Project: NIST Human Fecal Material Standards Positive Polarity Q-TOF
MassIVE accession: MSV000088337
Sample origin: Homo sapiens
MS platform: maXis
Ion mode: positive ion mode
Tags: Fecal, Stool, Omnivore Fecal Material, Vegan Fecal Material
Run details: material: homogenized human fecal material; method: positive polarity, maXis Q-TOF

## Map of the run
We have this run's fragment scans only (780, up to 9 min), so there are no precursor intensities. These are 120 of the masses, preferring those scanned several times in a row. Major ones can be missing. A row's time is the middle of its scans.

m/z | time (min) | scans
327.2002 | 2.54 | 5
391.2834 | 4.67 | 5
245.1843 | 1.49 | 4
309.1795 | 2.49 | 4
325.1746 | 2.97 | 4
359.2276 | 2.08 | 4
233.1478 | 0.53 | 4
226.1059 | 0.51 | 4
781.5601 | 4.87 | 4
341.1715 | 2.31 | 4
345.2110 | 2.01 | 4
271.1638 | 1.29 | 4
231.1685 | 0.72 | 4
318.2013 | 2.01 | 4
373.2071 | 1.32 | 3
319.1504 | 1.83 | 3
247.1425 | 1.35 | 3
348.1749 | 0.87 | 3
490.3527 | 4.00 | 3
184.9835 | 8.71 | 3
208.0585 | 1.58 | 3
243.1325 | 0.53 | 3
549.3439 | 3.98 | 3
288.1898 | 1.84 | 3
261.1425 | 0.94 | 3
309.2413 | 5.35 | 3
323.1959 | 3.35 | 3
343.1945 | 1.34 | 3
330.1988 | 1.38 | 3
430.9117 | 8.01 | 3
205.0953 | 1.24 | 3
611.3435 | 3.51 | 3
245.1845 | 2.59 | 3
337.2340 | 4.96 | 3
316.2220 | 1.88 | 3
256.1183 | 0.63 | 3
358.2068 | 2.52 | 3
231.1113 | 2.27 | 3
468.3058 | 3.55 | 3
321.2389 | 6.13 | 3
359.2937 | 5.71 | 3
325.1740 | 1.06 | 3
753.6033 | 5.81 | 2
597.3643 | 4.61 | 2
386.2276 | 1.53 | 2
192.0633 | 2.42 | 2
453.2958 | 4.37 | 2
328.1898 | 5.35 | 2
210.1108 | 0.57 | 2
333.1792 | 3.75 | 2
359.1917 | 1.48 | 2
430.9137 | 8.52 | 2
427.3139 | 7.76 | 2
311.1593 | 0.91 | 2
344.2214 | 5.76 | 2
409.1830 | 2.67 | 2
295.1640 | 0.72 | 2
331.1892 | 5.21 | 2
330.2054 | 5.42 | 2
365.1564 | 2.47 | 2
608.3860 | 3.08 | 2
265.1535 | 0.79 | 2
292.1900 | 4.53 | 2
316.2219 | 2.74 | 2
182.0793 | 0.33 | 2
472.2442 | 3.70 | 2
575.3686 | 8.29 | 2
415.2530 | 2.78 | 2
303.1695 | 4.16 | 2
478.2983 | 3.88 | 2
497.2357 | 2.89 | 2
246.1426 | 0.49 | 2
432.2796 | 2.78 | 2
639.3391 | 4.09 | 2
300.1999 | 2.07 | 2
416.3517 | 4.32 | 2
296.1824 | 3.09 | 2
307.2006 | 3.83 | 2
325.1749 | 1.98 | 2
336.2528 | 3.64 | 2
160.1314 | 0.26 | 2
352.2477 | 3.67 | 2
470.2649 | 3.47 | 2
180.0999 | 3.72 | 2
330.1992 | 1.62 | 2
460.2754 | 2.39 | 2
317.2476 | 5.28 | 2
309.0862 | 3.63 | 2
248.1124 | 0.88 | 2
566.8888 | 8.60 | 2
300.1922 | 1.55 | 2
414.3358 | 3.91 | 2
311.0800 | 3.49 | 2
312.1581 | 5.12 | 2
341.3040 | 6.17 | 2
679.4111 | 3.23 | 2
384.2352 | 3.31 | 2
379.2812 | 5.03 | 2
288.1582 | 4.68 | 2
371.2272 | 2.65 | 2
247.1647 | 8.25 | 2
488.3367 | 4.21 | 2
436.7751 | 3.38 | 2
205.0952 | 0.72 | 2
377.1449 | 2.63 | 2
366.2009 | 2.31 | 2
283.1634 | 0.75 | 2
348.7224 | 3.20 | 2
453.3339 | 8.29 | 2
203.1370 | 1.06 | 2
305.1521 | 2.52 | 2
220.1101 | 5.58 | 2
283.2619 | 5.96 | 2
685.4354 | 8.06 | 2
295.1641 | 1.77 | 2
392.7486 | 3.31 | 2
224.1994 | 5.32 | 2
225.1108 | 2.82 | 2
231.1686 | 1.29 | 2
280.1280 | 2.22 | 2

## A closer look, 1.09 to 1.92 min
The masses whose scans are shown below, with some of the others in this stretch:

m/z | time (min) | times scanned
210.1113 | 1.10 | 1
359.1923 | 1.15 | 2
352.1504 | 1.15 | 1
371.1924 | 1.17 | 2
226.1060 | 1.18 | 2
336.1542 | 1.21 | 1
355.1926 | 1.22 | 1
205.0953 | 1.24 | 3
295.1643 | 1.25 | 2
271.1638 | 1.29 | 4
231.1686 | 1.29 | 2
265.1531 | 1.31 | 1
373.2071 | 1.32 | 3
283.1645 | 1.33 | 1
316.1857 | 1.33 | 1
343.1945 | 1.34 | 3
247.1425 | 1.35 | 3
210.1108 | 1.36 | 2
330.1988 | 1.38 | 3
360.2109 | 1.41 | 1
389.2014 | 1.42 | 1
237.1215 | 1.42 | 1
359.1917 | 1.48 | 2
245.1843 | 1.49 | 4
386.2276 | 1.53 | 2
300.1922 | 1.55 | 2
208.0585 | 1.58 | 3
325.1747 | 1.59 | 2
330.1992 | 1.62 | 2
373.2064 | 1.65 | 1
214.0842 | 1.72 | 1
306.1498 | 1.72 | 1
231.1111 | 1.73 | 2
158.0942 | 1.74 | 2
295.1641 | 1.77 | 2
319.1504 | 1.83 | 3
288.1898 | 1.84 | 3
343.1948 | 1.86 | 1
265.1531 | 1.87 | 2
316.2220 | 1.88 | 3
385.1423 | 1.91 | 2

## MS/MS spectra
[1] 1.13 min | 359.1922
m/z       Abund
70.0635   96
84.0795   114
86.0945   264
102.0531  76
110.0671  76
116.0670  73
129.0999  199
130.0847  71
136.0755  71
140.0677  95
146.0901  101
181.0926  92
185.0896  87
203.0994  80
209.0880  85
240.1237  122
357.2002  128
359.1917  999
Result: Tentative composition C20H27N2O4+.
Peak assignments: 70.0635 C4H8N+ | 84.0795 C5H10N+ | 86.0945 C5H12N+ | 102.0531 C4H8NO2+ | 129.0999 C6H13N2O+ | 130.0847 C6H12NO2+ | 140.0677 C7H10NO2+ | 185.0896 C8H13N2O3+ (loss of C12H14O) | 203.0994 C8H15N2O4+ (loss of C12H12) | 209.0880 C10H13N2O3+ (loss of C10H14O) | 240.1237 C15H16N2O+• | 359.1917 C20H27N2O4+ precursor

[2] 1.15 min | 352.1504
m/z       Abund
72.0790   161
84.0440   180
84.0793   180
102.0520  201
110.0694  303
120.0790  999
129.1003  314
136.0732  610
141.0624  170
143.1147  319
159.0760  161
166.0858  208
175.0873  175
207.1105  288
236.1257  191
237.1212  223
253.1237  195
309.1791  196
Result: Fragments with one fitting formula: 120.0790 C8H10N+, 110.0694 C5H8N3+, 84.0793 C5H10N+, 84.0440 C4H6NO+, 72.0790 C4H10N+. Commonly read as 120.0790 (phenylalanine immonium), 110.0694 (histidine immonium), 84.0793 (lysine or pipecolate immonium), though other structures fit. No confident formula. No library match.

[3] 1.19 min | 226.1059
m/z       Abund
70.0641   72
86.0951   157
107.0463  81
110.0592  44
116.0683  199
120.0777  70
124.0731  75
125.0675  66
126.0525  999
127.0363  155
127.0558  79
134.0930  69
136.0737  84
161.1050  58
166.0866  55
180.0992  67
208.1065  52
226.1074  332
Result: Likely formula C11H15NO4 ([M+H]+, ion C11H16NO4+).
Peak assignments: 70.0641 C4H8N+ (loss of C7H8O4) | 86.0951 C5H12N+ (loss of C6H4O4) | 110.0592 C6H8NO+ (loss of C5H8O3) | 116.0683 C5H10NO2+ (loss of C6H6O2) | 124.0731 C7H10NO+ (loss of C4H6O3) | 126.0525 C6H8NO2+ (loss of C5H8O2) | 127.0363 C6H7O3+ (loss of C5H9NO) | 136.0737 C8H10NO+ (loss of C3H6O3) | 180.0992 C10H14NO2+ (loss of CH2O2) | 226.1074 C11H16NO4+ precursor

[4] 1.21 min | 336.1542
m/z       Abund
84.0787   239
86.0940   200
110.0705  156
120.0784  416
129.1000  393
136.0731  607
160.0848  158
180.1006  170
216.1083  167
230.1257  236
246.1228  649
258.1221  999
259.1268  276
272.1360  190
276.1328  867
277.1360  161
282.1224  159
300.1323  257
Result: Likely formula C16H21N3O5 ([M+H]+, ion C16H22N3O5+).
Peak assignments: 84.0787 C5H10N+ | 110.0705 C5H8N3+ | 120.0784 C8H10N+ | 129.1000 C6H13N2O+ | 136.0731 C8H10NO+ | 160.0848 C9H10N3+ (loss of C7H12O5) | 180.1006 C10H14NO2+ (loss of C6H8N2O3) | 230.1257 C13H16N3O+ (loss of C3H6O4) | 246.1228 C15H18O3+• | 272.1360 C15H18N3O2+ (loss of CH2O2 + H2O) | 282.1224 C16H16N3O2+ (loss of 3 H2O) | 300.1323 C16H18N3O3+ (loss of 2 H2O)

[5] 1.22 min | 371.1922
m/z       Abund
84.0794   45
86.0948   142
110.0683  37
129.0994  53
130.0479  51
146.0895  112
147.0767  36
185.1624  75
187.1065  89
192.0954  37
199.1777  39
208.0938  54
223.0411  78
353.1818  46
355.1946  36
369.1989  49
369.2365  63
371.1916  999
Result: Fragments with one fitting formula: 146.0895 C5H12N3O2+, 130.0479 C5H8NO3+, 86.0948 C5H12N+, 84.0794 C5H10N+. Commonly read as 86.0948 (leucine or isoleucine immonium), 84.0794 (lysine or pipecolate immonium), though other structures fit. No confident formula. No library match.

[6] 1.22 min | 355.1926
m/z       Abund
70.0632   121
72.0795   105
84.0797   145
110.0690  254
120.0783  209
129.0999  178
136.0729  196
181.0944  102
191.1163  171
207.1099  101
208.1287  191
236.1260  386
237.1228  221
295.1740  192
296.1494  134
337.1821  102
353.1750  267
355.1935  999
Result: Fragments with one fitting formula: 84.0797 C5H10N+, 72.0795 C4H10N+, 70.0632 C4H8N+. Commonly read as 84.0797 (lysine or pipecolate immonium), 70.0632 (proline immonium), though other structures fit. No confident formula. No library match.

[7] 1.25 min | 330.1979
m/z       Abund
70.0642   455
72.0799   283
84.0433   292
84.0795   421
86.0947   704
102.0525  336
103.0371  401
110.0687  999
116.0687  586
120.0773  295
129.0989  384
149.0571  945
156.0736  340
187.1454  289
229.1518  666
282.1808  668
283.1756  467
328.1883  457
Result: Fragments with one fitting formula: 116.0687 C5H10NO2+, 103.0371 C4H7O3+, 86.0947 C5H12N+, 84.0795 C5H10N+, 84.0433 C4H6NO+, 72.0799 C4H10N+, 70.0642 C4H8N+. Commonly read as 86.0947 (leucine or isoleucine immonium), 84.0795 (lysine or pipecolate immonium), 84.0433 (glutamate or glutamine fragment), though other structures fit. No confident formula. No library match.

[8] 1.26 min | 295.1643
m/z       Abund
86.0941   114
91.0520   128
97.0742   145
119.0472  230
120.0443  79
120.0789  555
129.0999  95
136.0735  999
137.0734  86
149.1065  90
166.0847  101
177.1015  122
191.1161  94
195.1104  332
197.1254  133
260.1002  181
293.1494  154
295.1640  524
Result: Likely formula C15H22N2O4 ([M+H]+, ion C15H23N2O4+). Likely class: Carboxylic acids and derivatives.
Structure candidates for C15H22N2O4 [M+H]+, most likely first: H-Tyr-Ile-OH, CCC(C)C(NC(=O)C(N)Cc1ccc(O)cc1)C(=O)O: 7% | H-Tyr-Leu-OH, CC(C)CC(NC(=O)C(N)Cc1ccc(O)cc1)C(=O)O: 6% | 2-(6-aminohexanoylamino)-3-(4-hydroxyphenyl)propanoic acid, NCCCCCC(=O)NC(Cc1ccc(O)cc1)C(=O)O: 3% | none of these: 84%
Peak assignments: 91.0520 C7H7+ | 97.0742 C5H9N2+ (loss of C10H14O4) | 119.0472 C8H7O+ (loss of C7H16N2O3) | 120.0789 C8H10N+ (loss of C7H13NO4) | 129.0999 C6H13N2O+ (loss of C9H10O3) | 136.0735 C8H10NO+ (loss of C7H13NO3) | 149.1065 C9H13N2+ (loss of C6H10O4) | 166.0847 C9H12NO2+ (loss of C6H11NO2) | 191.1161 C11H15N2O+ (loss of C4H8O3) | 195.1104 C10H15N2O2+ (loss of C5H8O2) | 197.1254 C10H17N2O2+ (loss of C5H6O2) | 295.1640 C15H23N2O4+ precursor

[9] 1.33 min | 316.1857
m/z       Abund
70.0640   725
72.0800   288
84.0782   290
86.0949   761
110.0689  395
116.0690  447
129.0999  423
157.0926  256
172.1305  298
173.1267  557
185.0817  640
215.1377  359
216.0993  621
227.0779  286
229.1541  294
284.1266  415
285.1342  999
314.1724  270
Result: Likely formula C14H25N3O5 ([M+H]+, ion C14H26N3O5+).
Structure candidates for C14H25N3O5 [M+H]+, most likely first: Ser-Ile-Pro, CCC(C)C(NC(=O)C(N)CO)C(=O)N1CCCC1C(=O)O: 6% | Ser-Leu-Pro, CC(C)CC(NC(=O)C(N)CO)C(=O)N1CCCC1C(=O)O: 6% | Leu-Ser-Pro, CC(C)CC(N)C(=O)NC(CO)C(=O)N1CCCC1C(=O)O: 4% | none of these: 84%
Peak assignments: 70.0640 C4H8N+ | 72.0800 C4H10N+ | 86.0949 C5H12N+ | 110.0689 C5H8N3+ | 116.0690 C5H10NO2+ | 129.0999 C6H13N2O+ (loss of C8H13NO4) | 172.1305 C9H18NO2+ (loss of C5H8N2O3) | 173.1267 C8H17N2O2+ (loss of C6H9NO3) | 185.0817 C12H11NO+• | 215.1377 C10H19N2O3+ (loss of C4H7NO2) | 216.0993 C13H14NO2+

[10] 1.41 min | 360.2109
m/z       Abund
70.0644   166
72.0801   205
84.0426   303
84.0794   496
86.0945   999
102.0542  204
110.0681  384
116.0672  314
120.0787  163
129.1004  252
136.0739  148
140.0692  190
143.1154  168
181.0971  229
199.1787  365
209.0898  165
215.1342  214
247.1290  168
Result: Likely formula C16H29N3O6 ([M+H]+, ion C16H30N3O6+). A better scan would help confirm this.
Structure candidates for C16H29N3O6 [M+H]+, most likely first: Leu-Glu-Val, CC(C)CC(N)C(=O)NC(CCC(=O)O)C(=O)NC(C(=O)O)C(C)C: 12% | Ile-Glu-Val, CCC(C)C(N)C(=O)NC(CCC(=O)O)C(=O)NC(C(=O)O)C(C)C: 6% | Leu-Leu-Asp, CC(C)CC(N)C(=O)NC(CC(C)C)C(=O)NC(CC(=O)O)C(=O)O: 3% | none of these: 79%
Peak assignments: 70.0644 C4H8N+ | 72.0801 C4H10N+ | 84.0426 C4H6NO+ | 84.0794 C5H10N+ | 86.0945 C5H12N+ | 102.0542 C4H8NO2+ | 120.0787 C8H10N+ | 129.1004 C6H13N2O+ | 136.0739 C8H10NO+ | 140.0692 C7H10NO2+ | 143.1154 C7H15N2O+ | 199.1787 C11H23N2O+ (loss of C5H7NO5) | 247.1290 C15H19O3+

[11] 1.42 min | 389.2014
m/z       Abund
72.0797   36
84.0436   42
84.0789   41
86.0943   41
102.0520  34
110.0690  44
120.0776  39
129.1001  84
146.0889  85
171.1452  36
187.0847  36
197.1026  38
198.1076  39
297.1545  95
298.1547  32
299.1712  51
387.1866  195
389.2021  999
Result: Fragments with one fitting formula: 86.0943 C5H12N+, 84.0789 C5H10N+, 84.0436 C4H6NO+, 72.0797 C4H10N+. Commonly read as 86.0943 (leucine or isoleucine immonium), 84.0789 (lysine or pipecolate immonium), 84.0436 (glutamate or glutamine fragment), though other structures fit. No confident formula. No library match.

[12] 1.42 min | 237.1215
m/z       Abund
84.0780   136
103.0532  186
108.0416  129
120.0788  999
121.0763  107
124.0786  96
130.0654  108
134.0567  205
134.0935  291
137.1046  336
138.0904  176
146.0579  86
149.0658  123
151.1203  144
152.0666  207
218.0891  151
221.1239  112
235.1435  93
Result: Tentative composition C12H17N2O3+.
Peak assignments: 103.0532 C8H7+ (loss of C4H10N2O3) | 120.0788 C8H10N+ (loss of C4H7NO3) | 137.1046 C8H13N2+ (loss of C4H4O3) | 138.0904 C8H12NO+ (loss of C4H5NO2) | 146.0579 C9H8NO+ (loss of C3H9NO2) | 151.1203 C9H15N2+ (loss of C3H2O3)

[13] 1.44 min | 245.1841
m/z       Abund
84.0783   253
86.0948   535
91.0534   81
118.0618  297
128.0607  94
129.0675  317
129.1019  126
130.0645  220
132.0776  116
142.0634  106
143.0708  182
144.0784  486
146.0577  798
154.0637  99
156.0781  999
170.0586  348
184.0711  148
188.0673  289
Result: Tentative composition C12H25N2O3+. A better scan would help confirm this.

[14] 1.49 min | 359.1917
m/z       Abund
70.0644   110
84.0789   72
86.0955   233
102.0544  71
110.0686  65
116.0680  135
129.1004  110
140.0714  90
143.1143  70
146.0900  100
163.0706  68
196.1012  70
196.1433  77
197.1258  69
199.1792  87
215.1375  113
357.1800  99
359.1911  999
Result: Fragments with one fitting formula: 146.0900 C5H12N3O2+, 102.0544 C4H8NO2+, 86.0955 C5H12N+, 84.0789 C5H10N+, 70.0644 C4H8N+. Commonly read as 86.0955 (leucine or isoleucine immonium), 84.0789 (lysine or pipecolate immonium), 70.0644 (proline immonium), though other structures fit. No confident formula. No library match.

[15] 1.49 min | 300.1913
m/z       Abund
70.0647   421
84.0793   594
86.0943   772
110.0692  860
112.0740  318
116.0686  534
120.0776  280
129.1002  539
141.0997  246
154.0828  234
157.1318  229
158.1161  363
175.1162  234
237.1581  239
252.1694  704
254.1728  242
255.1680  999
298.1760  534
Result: Precursor loses CH3NO to 255.1680. Fragments with one fitting formula: 116.0686 C5H10NO2+, 86.0943 C5H12N+, 84.0793 C5H10N+, 70.0647 C4H8N+. Commonly read as 86.0943 (leucine or isoleucine immonium), 84.0793 (lysine or pipecolate immonium), 70.0647 (proline immonium), though other structures fit. Candidate ion formulas, none certain: C14H26N3O4+ 0.21. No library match.

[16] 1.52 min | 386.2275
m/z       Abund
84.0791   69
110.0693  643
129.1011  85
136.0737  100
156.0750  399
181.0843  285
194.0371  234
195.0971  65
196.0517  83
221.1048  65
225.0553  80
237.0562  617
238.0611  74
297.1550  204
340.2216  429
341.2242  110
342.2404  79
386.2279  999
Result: Fragments with one fitting formula: 84.0791 C5H10N+. No confident formula. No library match.

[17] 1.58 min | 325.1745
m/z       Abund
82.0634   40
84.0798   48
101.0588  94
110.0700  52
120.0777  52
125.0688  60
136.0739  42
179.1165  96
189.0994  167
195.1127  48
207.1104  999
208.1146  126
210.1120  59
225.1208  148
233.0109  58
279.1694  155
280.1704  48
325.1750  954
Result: Candidate ion formulas, none certain: C16H25N2O5+ 0.78. The first would be C16H24N2O5 as [M+H]+. If C16H25N2O5+: assigned ions: 225.1208 C11H17N2O3+, 207.1104 C11H15N2O2+, 189.0994 C11H13N2O+, 179.1165 C10H15N2O+, 136.0739 C8H10NO+, 125.0688 C6H9N2O+, 101.0588 C5H9O2+, 84.0798 C5H10N+, 82.0634 C5H8N+. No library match.

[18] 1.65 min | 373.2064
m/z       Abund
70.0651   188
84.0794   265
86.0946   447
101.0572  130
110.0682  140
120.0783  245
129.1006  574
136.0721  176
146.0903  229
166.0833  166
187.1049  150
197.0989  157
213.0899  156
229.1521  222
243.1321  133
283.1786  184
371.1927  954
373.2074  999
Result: Fragments with one fitting formula: 86.0946 C5H12N+, 84.0794 C5H10N+, 70.0651 C4H8N+. Commonly read as 86.0946 (leucine or isoleucine immonium), 84.0794 (lysine or pipecolate immonium), 70.0651 (proline immonium), though other structures fit. No confident formula. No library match.

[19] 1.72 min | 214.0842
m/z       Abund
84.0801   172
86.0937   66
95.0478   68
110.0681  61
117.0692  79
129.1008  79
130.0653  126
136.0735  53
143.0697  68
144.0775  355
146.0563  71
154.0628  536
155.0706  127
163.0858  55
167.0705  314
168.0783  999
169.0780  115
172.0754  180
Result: Likely formula C13H11NO2 ([M+H]+, ion C13H12NO2+).
Structure candidates for C13H11NO2 [M+H]+, most likely first: 5-(1H-indol-3-yl)penta-2,4-dienoic acid, O=C(O)C=CC=Cc1c[nH]c2ccccc12: 7% | 2-(3H-pyrrolo[1,2-a]indol-3-yl)acetic acid, O=C(O)CC1C=Cn2c1cc1ccccc12: 5% | none of these: 88%
Peak assignments: 95.0478 C6H7O+ (loss of C7H5NO) | 117.0692 C9H9+ (loss of C4H3NO2) | 154.0628 C11H8N+ (loss of C2H4O2) | 155.0706 C11H9N+• | 167.0705 C12H9N+• | 168.0783 C12H10N+ (loss of CH2O2)

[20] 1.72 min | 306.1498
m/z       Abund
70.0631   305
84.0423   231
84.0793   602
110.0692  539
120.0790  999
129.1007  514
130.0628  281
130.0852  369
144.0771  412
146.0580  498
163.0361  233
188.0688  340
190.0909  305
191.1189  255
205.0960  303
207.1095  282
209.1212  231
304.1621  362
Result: Fragments with one fitting formula: 130.0852 C6H12NO2+, 120.0790 C8H10N+, 84.0793 C5H10N+, 70.0631 C4H8N+. Commonly read as 120.0790 (phenylalanine immonium), 84.0793 (lysine or pipecolate immonium), 70.0631 (proline immonium), though other structures fit. No confident formula. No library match.

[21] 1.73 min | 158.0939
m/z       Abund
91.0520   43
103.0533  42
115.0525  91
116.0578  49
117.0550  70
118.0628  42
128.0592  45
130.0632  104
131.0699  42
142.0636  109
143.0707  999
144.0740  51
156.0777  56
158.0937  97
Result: Fragments with one fitting formula: 142.0636 C10H8N+, 130.0632 C9H8N+, 115.0525 C9H7+. No confident formula. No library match.

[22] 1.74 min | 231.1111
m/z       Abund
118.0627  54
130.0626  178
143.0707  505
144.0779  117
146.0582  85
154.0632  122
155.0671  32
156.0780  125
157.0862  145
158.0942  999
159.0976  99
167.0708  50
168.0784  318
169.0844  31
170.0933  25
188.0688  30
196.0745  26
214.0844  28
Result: Level 2: Tetrahydroharman-3-carboxylic acid | C13H14N2O2 | [M+H]+ | CC1NC(C(=O)O)Cc2c1[nH]c1ccccc21. Belongs to Alkaloids and derivatives / Harmala alkaloids.
Peak assignments: 118.0627 C8H8N+ (loss of C5H7NO2) | 130.0626 C9H8N+ indolylmethyl (quinolinium) | 143.0707 C10H9N+• | 146.0582 C9H8NO+ (loss of C4H7NO) | 154.0632 C11H8N+ (loss of C2H7NO2) | 156.0780 C11H10N+ (loss of C2H5NO2) | 157.0862 C11H11N+• | 158.0942 C11H12N+ (loss of C2H3NO2) | 168.0784 C12H10N+ (loss of CH5NO2) | 170.0933 C12H12N+ (loss of CH3NO2) | 188.0688 C11H10NO2+ (loss of C2H5N) | 196.0745 C13H10NO+ (loss of H2O + NH3) | 214.0844 C13H12NO2+ (loss of NH3)

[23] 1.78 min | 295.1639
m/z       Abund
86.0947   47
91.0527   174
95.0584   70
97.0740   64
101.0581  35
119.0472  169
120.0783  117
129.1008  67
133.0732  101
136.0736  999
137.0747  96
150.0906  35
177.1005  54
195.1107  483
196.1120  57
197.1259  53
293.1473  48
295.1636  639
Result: Likely formula C15H22N2O4 ([M+H]+, ion C15H23N2O4+). Likely class: Carboxylic acids and derivatives.
Structure candidates for C15H22N2O4 [M+H]+, most likely first: H-Tyr-Ile-OH, CCC(C)C(NC(=O)C(N)Cc1ccc(O)cc1)C(=O)O: 15% | H-Tyr-Leu-OH, CC(C)CC(NC(=O)C(N)Cc1ccc(O)cc1)C(=O)O: 9% | none of these: 76%
Peak assignments: 86.0947 C5H12N+ | 91.0527 C7H7+ | 95.0584 C5H7N2+ | 97.0740 C5H9N2+ (loss of C10H14O4) | 119.0472 C8H7O+ (loss of C7H16N2O3) | 120.0783 C8H10N+ (loss of C7H13NO4) | 129.1008 C6H13N2O+ (loss of C9H10O3) | 136.0736 C8H10NO+ (loss of C7H13NO3) | 177.1005 C10H13N2O+ (loss of C5H10O3) | 195.1107 C10H15N2O2+ (loss of C5H8O2) | 197.1259 C10H17N2O2+ (loss of C5H6O2) | 295.1636 C15H23N2O4+ precursor

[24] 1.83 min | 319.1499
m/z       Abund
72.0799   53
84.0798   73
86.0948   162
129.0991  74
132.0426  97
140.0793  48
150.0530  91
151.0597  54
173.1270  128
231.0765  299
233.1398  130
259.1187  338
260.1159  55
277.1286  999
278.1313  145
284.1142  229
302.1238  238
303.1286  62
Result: Tentative composition C14H19N6O3+. A better scan would help confirm this.

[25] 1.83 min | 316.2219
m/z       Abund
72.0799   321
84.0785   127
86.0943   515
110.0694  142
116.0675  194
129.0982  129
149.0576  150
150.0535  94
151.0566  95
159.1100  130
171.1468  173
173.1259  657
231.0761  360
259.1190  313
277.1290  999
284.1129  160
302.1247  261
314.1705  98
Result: Tentative composition C15H30N3O4+.

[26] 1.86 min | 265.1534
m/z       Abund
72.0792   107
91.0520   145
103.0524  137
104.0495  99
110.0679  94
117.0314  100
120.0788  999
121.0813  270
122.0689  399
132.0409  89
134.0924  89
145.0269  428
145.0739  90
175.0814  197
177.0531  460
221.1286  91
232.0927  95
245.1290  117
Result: [M+H]+ of C14H20N2O3; a weak lead is Phenylalanylvaline, CC(C)C(NC(=O)C(N)Cc1ccccc1)C(=O)O or something close to it.
Structure candidates for C14H20N2O3 [M+H]+, most likely first: Phenylalanylvaline, CC(C)C(NC(=O)C(N)Cc1ccccc1)C(=O)O: 16% | none of these: 84%
Peak assignments: 72.0792 C4H10N+ (loss of C10H11NO3) | 91.0520 C7H7+ (loss of C7H14N2O3) | 103.0524 C8H7+ (loss of C6H14N2O3) | 117.0314 C8H5O+ (loss of C6H16N2O2) | 120.0788 C8H10N+ (loss of C6H11NO3) | 145.0269 C9H5O2+ | 145.0739 C9H9N2+ (loss of C5H12O3) | 177.0531 C10H9O3+ (loss of C4H12N2)

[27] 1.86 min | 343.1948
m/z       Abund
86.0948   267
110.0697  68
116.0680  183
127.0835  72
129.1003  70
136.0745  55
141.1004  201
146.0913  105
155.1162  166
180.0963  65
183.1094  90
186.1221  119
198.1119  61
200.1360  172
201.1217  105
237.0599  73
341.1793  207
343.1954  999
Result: Tentative composition C15H27N4O5+. A better scan would help confirm this.
Peak assignments: 86.0948 C5H12N+ | 110.0697 C5H8N3+ | 129.1003 C6H13N2O+ | 136.0745 C8H10NO+ | 141.1004 C7H13N2O+ | 146.0913 C5H12N3O2+ (loss of C10H15NO3) | 155.1162 C8H15N2O+ (loss of C7H12N2O4) | 180.0963 C5H14N3O4+ (loss of C10H13NO) | 183.1094 C9H15N2O2+ (loss of C6H12N2O3) | 186.1221 C8H16N3O2+ (loss of C7H11NO3) | 198.1119 C13H14N2+• | 200.1360 C9H18N3O2+ (loss of C6H9NO3) | 201.1217 C9H17N2O3+ (loss of C6H10N2O2) | 343.1954 C15H27N4O5+ precursor

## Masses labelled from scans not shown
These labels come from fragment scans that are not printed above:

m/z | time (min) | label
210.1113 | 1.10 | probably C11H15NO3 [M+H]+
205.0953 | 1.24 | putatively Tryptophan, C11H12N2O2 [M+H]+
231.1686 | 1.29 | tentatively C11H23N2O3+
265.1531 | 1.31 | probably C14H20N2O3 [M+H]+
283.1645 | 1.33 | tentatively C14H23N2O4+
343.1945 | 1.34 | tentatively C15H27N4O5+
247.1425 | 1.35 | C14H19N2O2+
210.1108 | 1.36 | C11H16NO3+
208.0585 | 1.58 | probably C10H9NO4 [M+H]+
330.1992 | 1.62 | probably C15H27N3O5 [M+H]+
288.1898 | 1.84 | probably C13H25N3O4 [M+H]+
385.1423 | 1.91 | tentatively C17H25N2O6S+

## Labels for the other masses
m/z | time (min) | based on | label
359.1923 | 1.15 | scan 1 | tentatively C20H27N2O4+
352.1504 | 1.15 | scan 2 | unlabelled
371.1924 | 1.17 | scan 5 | unlabelled
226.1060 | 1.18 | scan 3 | probably C11H15NO4 [M+H]+
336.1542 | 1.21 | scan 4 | probably C16H21N3O5 [M+H]+
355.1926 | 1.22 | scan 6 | unlabelled
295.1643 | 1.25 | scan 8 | probably C15H22N2O4 [M+H]+
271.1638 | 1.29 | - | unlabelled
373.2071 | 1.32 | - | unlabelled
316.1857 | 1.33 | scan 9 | probably C14H25N3O5 [M+H]+
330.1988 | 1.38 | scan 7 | unlabelled
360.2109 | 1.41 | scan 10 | probably C16H29N3O6 [M+H]+
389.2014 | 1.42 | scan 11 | unlabelled
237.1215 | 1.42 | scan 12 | tentatively C12H17N2O3+
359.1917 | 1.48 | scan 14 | unlabelled
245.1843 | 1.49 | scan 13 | tentatively C12H25N2O3+
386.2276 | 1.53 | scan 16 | unlabelled
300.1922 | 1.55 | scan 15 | unlabelled
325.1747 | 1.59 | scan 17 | unlabelled
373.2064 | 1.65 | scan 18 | unlabelled
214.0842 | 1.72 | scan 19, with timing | probably [M+H-NH3]+ of the molecule that gives 231.1111 (putatively Tetrahydroharman-3-carboxylic acid)
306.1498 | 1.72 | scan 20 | unlabelled
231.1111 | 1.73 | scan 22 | putatively Tetrahydroharman-3-carboxylic acid, C13H14N2O2 [M+H]+
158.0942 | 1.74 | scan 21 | unlabelled
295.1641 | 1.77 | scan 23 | probably C15H22N2O4 [M+H]+
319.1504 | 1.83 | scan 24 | tentatively C14H19N6O3+
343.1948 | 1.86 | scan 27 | tentatively C15H27N4O5+
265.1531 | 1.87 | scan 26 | tentatively Phenylalanylvaline or an isomer, C14H20N2O3 [M+H]+
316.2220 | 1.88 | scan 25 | tentatively C15H30N3O4+

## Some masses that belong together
- At 1.73 min, 2 masses probably come from one molecule, putatively Tetrahydroharman-3-carboxylic acid (C13H14N2O2): 231.1111 [M+H]+ and 214.0842 [M+H-NH3]+.